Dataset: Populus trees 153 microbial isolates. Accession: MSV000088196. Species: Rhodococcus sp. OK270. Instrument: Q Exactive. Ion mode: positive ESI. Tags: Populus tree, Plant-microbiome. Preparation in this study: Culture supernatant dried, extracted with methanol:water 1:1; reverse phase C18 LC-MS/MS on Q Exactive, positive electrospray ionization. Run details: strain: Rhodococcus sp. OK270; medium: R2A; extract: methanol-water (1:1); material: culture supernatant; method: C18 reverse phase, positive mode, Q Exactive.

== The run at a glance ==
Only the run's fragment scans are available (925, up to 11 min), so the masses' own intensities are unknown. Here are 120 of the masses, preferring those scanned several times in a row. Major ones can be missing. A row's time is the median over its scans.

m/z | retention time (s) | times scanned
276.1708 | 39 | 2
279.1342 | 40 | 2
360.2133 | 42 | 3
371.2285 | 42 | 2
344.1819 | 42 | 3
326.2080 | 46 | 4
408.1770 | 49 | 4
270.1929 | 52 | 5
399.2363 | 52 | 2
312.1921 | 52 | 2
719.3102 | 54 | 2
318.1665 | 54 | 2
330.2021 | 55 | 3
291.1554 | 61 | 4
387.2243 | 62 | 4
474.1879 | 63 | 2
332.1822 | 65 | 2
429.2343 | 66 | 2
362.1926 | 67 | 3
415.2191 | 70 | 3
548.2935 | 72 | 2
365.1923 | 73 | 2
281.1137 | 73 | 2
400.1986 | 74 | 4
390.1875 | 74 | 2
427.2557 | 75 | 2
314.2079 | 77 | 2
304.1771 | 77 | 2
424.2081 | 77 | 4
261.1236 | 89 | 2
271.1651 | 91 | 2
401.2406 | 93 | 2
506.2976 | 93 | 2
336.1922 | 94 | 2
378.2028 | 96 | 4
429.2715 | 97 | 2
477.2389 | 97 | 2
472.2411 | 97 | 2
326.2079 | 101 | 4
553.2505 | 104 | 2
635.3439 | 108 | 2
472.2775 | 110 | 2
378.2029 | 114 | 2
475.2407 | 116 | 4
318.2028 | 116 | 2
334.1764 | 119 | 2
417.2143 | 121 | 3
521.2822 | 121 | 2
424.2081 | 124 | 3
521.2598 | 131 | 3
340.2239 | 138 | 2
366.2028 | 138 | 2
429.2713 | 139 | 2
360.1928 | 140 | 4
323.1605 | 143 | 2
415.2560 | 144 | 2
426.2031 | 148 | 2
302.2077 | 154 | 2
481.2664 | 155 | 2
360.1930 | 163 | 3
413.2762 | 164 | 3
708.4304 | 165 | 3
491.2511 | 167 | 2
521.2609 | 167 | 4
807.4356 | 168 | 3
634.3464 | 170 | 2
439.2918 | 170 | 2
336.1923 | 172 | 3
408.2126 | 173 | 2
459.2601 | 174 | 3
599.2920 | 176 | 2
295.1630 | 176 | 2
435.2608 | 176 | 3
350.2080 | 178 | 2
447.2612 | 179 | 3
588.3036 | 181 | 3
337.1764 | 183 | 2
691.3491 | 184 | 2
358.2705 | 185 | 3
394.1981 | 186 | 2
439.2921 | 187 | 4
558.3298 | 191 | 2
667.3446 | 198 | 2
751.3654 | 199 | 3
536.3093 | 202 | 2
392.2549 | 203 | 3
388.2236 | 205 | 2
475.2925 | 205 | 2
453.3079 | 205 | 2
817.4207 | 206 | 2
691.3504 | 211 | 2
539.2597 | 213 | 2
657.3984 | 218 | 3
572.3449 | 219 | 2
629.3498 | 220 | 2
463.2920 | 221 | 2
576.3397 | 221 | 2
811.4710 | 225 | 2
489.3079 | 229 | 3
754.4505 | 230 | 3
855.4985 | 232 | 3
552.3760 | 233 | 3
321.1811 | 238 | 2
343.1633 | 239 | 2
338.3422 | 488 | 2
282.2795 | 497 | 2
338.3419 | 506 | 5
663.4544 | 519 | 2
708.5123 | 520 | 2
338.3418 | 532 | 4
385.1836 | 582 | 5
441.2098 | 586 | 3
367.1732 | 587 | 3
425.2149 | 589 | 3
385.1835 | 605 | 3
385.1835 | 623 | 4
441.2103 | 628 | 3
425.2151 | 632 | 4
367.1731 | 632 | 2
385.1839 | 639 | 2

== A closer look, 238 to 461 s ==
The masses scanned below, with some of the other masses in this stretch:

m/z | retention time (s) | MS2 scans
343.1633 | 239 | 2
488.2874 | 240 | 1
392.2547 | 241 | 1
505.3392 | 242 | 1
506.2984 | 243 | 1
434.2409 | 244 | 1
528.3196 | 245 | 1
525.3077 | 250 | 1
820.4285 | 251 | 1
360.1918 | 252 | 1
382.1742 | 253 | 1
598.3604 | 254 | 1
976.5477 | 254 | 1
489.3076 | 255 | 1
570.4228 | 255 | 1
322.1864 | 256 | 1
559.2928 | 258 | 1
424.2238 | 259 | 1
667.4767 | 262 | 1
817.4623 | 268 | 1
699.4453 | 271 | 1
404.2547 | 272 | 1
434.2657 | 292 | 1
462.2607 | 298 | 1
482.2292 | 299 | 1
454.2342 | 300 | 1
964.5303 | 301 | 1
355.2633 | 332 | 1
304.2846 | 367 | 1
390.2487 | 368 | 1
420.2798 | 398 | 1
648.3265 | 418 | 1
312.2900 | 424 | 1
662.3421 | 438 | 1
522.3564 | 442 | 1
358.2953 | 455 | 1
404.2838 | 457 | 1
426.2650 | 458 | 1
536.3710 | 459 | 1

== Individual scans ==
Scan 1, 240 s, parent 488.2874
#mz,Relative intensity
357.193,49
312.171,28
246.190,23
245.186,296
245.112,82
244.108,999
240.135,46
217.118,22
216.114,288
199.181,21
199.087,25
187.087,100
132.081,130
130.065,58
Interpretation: C25H38N5O5+; most likely C25H37N5O5 as [M+H]+. No structure assigned. Estimated probability 1.00. Class: Polypeptides.
Peaks: 130.065 C9H8N+; 132.081 C9H10N+; 187.087 C11H11N2O+; 216.114 C12H14N3O+; 240.135 C11H18N3O3+; 244.108 C13H14N3O2+; 245.186 C12H25N2O3+; 357.193 C19H25N4O3+ loss of C6H13NO2

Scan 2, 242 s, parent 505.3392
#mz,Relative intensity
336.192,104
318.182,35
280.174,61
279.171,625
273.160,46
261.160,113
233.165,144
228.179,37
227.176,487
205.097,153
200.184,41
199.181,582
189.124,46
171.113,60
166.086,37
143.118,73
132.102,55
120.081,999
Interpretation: C27H45N4O5+; most likely C27H44N4O5 as [M+H]+. No structure assigned. Estimated probability 0.97. Class: Polypeptides.
Peaks: 132.102 C6H14NO2+; 143.118 C7H15N2O+; 171.113 C8H15N2O2+; 189.124 C8H17N2O3+; 199.181 C11H23N2O+; 205.097 C11H13N2O2+; 227.176 C12H23N2O2+; 233.165 C14H21N2O+; 261.160 C15H21N2O2+; 273.160 C16H21N2O2+; 279.171 C15H23N2O3+; 336.192 C17H26N3O4+ loss of C10H19NO

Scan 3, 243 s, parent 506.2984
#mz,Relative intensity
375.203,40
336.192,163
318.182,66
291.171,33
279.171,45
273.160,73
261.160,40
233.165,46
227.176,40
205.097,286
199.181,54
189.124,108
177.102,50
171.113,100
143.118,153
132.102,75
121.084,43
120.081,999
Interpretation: Tentatively CC(C)CC(NC(=O)CN)C(=O)NC(CC(C)C)C(=O)NCC(=O)NC(Cc1ccccc1)C(=O)O or a related isomer (C25H39N5O6, [M+H]+). Estimated probability 0.51. Class: Polypeptides.
Peaks: 132.102 C6H14NO2+; 143.118 C7H15N2O+; 171.113 C8H15N2O2+; 177.102 C10H13N2O+; 189.124 C8H17N2O3+; 199.181 C11H23N2O+; 205.097 C11H13N2O2+; 233.165 C14H21N2O+; 261.160 C15H21N2O2+; 273.160 C16H21N2O2+; 279.171 C15H23N2O3+; 318.182 C17H24N3O3+ loss of C8H16N2O3; 336.192 C17H26N3O4+ loss of C8H14N2O2

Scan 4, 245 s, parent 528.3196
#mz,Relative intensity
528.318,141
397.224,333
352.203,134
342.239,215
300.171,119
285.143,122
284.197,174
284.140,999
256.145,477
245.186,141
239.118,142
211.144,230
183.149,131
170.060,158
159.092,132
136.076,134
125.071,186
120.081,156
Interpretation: By mass alone: 159.092 C10H11N2+, 125.071 C6H9N2O+. Candidate ion formulas, none certain: C28H42N5O5+, score 0.17.

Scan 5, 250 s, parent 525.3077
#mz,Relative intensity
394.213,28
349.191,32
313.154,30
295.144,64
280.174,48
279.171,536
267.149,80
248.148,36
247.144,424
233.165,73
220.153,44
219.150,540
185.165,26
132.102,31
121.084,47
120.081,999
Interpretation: C29H41N4O5+; most likely C29H40N4O5 as [M+H]+. No structure assigned. Estimated probability 0.96.
Peaks: 219.150 C13H19N2O+; 233.165 C14H21N2O+; 247.144 C14H19N2O2+; 267.149 C17H19N2O+; 279.171 C15H23N2O3+; 295.144 C18H19N2O2+
Possible structures for C29H40N4O5 [M+H]+ (probability): CC(C)CC(NC(=O)C(NC(=O)C(N)Cc1ccccc1)C(C)C)C(=O)NC(Cc1ccccc1)C(=O)O (in silico) (0.18); CCC(C)C(NC(=O)C(NC(=O)C(N)Cc1ccccc1)C(C)C)C(=O)NC(Cc1ccccc1)C(=O)O (in silico) (0.05); something else (0.77)

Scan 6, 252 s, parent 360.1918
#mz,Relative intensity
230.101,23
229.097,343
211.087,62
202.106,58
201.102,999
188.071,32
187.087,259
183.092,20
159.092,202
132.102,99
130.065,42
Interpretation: Tentatively CCCCC(NC(=O)C(Cc1c[nH]c2ccccc12)NC(C)=O)C(=O)O or a related isomer (C19H25N3O4, [M+H]+). Estimated probability 0.52. Class: Carboxylic acids and derivatives.
Peaks: 130.065 C9H8N+; 132.102 C6H14NO2+; 159.092 C10H11N2+; 187.087 C11H11N2O+ loss of C8H15NO3; 201.102 C12H13N2O+ loss of C7H13NO3; 211.087 C13H11N2O+ loss of C6H15NO3; 229.097 C13H13N2O2+ loss of C6H13NO2

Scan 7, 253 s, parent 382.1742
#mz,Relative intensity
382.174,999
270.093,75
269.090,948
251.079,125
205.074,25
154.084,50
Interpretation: Elutes with scan 6, and together they fit one molecule, C19H25N3O4, as [M+H]+ there and [M+Na]+ here. Tentatively CCCCC(NC(=O)C(Cc1c[nH]c2ccccc12)NC(C)=O)C(=O)O or a related isomer (C19H25N3O4, [M+Na]+). Estimated probability 0.52. Class: Carboxylic acids and derivatives. This ion alone may not settle the call.
Peaks: 154.084 C6H13NNaO2+; 251.079 C13H12N2NaO2+ loss of C6H13NO2; 269.090 C13H14N2NaO3+ loss of C6H11NO; 382.174 precursor

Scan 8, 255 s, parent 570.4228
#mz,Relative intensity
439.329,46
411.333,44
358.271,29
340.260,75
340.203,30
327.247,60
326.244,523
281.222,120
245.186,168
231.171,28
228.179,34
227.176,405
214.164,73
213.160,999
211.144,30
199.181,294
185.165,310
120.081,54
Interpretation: C29H56N5O6+; most likely C29H55N5O6 as [M+H]+. No structure assigned. Estimated probability 0.99. Class: Carboxylic acids and derivatives.
Peaks: 185.165 C10H21N2O+; 199.181 C11H23N2O+; 213.160 C11H21N2O2+; 227.176 C12H23N2O2+; 245.186 C12H25N2O3+; 281.222 C16H29N2O2+; 326.244 C17H32N3O3+; 340.260 C18H34N3O3+; 411.333 C22H43N4O3+ loss of C7H13NO3; 439.329 C23H43N4O4+ loss of C6H13NO2

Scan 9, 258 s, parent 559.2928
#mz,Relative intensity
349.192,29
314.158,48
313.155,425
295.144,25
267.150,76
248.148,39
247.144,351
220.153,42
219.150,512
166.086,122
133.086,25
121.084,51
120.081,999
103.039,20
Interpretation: C32H39N4O5+; most likely C32H38N4O5 as [M+H]+. No structure assigned. Estimated probability 0.99. Class: Polypeptides.
Peaks: 166.086 C9H12NO2+; 219.150 C13H19N2O+; 247.144 C14H19N2O2+; 267.150 C17H19N2O+; 313.155 C18H21N2O3+

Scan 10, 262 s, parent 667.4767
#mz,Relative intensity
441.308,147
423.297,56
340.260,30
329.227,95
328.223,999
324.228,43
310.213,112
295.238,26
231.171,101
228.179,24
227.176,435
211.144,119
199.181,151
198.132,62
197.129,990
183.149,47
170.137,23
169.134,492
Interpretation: C34H63N6O7+; most likely C34H62N6O7 as [M+H]+. No structure assigned. Estimated probability 0.99.
Peaks: 169.134 C9H17N2O+; 183.149 C10H19N2O+; 197.129 C10H17N2O2+; 199.181 C11H23N2O+; 211.144 C11H19N2O2+; 227.176 C12H23N2O2+; 231.171 C11H23N2O3+; 310.213 C16H28N3O3+; 324.228 C17H30N3O3+; 328.223 C16H30N3O4+; 423.297 C22H39N4O4+; 441.308 C22H41N4O5+

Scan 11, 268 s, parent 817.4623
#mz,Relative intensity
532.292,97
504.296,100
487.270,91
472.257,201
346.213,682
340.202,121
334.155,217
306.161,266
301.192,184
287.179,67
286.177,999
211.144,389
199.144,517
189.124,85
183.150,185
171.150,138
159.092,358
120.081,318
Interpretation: By mass alone: 171.150 C9H19N2O+, 159.092 C10H11N2+. Commonly read as 159.092 (tryptophan immonium), though other structures fit.

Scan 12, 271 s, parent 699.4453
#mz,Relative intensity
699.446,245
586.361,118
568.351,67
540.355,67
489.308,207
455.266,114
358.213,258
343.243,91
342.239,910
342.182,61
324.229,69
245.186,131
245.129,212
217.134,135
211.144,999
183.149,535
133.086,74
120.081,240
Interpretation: Best ion formula, uncertain: C37H59N6O7+. Estimated probability 0.71.
Peaks: 183.149 C10H19N2O+; 211.144 C11H19N2O2+; 217.134 C13H17N2O+; 245.129 C14H17N2O2+; 245.186 C12H25N2O3+; 324.229 C17H30N3O3+; 342.182 C19H24N3O3+; 342.239 C17H32N3O4+; 358.213 C20H28N3O3+; 455.266 C25H35N4O4+; 489.308 C26H41N4O5+; 540.355 C30H46N5O4+ loss of C7H13NO3; 568.351 C31H46N5O5+ loss of C6H13NO2; 586.361 C31H48N5O6+ loss of C6H11NO; 699.446 precursor

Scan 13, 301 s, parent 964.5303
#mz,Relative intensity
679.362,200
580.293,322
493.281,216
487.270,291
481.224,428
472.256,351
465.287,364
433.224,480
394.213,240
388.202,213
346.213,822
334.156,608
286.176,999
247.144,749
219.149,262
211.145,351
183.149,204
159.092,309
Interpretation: By mass alone: 159.092 C10H11N2+. Commonly read as 159.092 (tryptophan immonium), though other structures fit.

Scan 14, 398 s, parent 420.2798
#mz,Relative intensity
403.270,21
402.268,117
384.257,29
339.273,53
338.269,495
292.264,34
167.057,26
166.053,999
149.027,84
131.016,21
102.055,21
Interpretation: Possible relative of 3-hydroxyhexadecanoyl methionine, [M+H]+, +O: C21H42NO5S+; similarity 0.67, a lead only.

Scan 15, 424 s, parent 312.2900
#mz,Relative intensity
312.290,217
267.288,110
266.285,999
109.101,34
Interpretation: C19H38NO2+; most likely C19H37NO2 as [M+H]+. No structure assigned. Estimated probability 0.73.
Peaks: 266.285 C18H36N+ loss of CH2O2; 312.290 precursor
Possible structures for C19H37NO2 [M+H]+ (probability): CCCCCCCCC=CCCCCCCCC(N)C(=O)O (in silico) (0.14); something else (0.86)

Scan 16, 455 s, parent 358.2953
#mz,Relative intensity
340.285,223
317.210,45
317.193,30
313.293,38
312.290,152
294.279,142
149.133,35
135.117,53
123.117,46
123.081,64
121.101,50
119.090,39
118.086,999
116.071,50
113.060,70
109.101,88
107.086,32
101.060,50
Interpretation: Ion formula C20H40NO4+; adduct and structure open. Estimated probability 1.00.
Peaks: 101.060 C5H9O2+; 109.101 C8H13+; 113.060 C6H9O2+; 116.071 C5H10NO2+; 118.086 C5H12NO2+; 121.101 C9H13+; 123.081 C8H11O+; 123.117 C9H15+; 135.117 C10H15+; 294.279 C19H36NO+ loss of CH2O2 + H2O; 312.290 C19H38NO2+ loss of CH2O2; 340.285 C20H38NO3+ loss of H2O

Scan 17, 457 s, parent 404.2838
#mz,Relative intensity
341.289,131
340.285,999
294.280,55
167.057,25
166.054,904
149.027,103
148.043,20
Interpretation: C21H42NO4S+; most likely C21H41NO4S as [M+H]+. No structure assigned. Estimated probability 0.99. Class: Carboxylic acids and derivatives.
Peaks: 149.027 C5H9O3S+; 166.054 C5H12NO3S+; 294.280 C19H36NO+ loss of C2H6O3S; 340.285 C20H38NO3+ loss of CH4OS
Possible structures for C21H41NO4S [M+H]+ (probability): 2-(hexadecanoylamino)-4-methylsulfinylbutanoic acid, CCCCCCCCCCCCCCCC(=O)NC(CCS(C)=O)C(=O)O (in silico) (0.14); something else (0.86)

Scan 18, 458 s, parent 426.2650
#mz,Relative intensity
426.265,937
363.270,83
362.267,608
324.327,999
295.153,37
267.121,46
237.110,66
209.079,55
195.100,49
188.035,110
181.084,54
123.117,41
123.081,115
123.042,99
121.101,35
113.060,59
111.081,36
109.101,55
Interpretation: Appears at about the same time as scan 17, and together they fit one molecule, C21H41NO4S, as [M+H]+ there and [M+Na]+ here. So this ion is probably C21H41NNaO4S+.

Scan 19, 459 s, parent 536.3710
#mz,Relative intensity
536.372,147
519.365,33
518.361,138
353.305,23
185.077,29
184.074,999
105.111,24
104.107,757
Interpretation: [M+H]+ of LPC 19:1, C27H54NO7P (rule-based lipid annotation). Double-bond position and branching are not determined.
Peaks: 104.107 C5H14NO+; 184.074 C5H15NO4P+; 518.361 C27H53NO6P+ loss of H2O; 536.372 precursor

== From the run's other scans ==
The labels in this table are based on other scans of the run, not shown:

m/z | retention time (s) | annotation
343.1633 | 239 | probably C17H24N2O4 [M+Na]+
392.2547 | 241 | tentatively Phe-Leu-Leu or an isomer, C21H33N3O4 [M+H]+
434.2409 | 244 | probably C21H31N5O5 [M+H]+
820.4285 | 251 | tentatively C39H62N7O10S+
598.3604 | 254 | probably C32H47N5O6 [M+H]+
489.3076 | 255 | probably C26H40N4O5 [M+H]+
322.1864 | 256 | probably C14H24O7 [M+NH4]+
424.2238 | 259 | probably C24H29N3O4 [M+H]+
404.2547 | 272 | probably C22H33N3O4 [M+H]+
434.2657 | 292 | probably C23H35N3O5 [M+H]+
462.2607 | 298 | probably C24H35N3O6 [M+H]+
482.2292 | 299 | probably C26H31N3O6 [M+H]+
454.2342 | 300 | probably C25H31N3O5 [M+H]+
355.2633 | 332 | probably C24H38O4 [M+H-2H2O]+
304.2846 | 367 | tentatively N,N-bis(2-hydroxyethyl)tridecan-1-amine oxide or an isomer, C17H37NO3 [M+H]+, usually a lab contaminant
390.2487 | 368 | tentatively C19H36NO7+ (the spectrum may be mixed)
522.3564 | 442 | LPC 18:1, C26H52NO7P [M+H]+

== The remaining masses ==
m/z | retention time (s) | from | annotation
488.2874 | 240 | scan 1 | probably C25H37N5O5 [M+H]+
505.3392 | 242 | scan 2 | probably C27H44N4O5 [M+H]+
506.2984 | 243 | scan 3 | tentatively CC(C)CC(NC(=O)CN)C(=O)NC(CC(C)C)C(=O)NCC(=O)NC(Cc1ccccc1)C(=O)O or an isomer, C25H39N5O6 [M+H]+
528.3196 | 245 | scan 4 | unassigned
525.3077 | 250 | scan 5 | probably C29H40N4O5 [M+H]+
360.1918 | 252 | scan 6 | tentatively CCCCC(NC(=O)C(Cc1c[nH]c2ccccc12)NC(C)=O)C(=O)O or an isomer, C19H25N3O4 [M+H]+
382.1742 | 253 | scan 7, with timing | probably [M+Na]+ of the molecule that gives 360.1918 (C19H25N3O4)
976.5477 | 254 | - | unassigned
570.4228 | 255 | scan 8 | probably C29H55N5O6 [M+H]+
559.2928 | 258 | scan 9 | probably C32H38N4O5 [M+H]+
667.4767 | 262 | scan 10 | probably C34H62N6O7 [M+H]+
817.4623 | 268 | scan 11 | unassigned
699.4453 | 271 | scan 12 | tentatively C37H59N6O7+
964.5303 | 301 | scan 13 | unassigned
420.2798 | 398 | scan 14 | unassigned
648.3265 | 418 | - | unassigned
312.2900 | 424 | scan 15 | probably C19H37NO2 [M+H]+
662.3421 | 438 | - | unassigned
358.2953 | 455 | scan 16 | C20H40NO4+
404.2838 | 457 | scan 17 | probably C21H41NO4S [M+H]+
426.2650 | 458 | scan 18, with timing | probably [M+Na]+ of the molecule that gives 404.2838 (C21H41NO4S)
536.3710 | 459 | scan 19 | LPC 19:1, C27H54NO7P [M+H]+

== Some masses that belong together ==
- At 252 s, 2 masses probably come from one molecule, tentatively CCCCC(NC(=O)C(Cc1c[nH]c2ccccc12)NC(C)=O)C(=O)O or an isomer (C19H25N3O4): 360.1918 [M+H]+ and 382.1742 [M+Na]+.
- At 457 s, 2 masses probably come from one molecule, C21H41NO4S: 404.2838 [M+H]+ and 426.2650 [M+Na]+.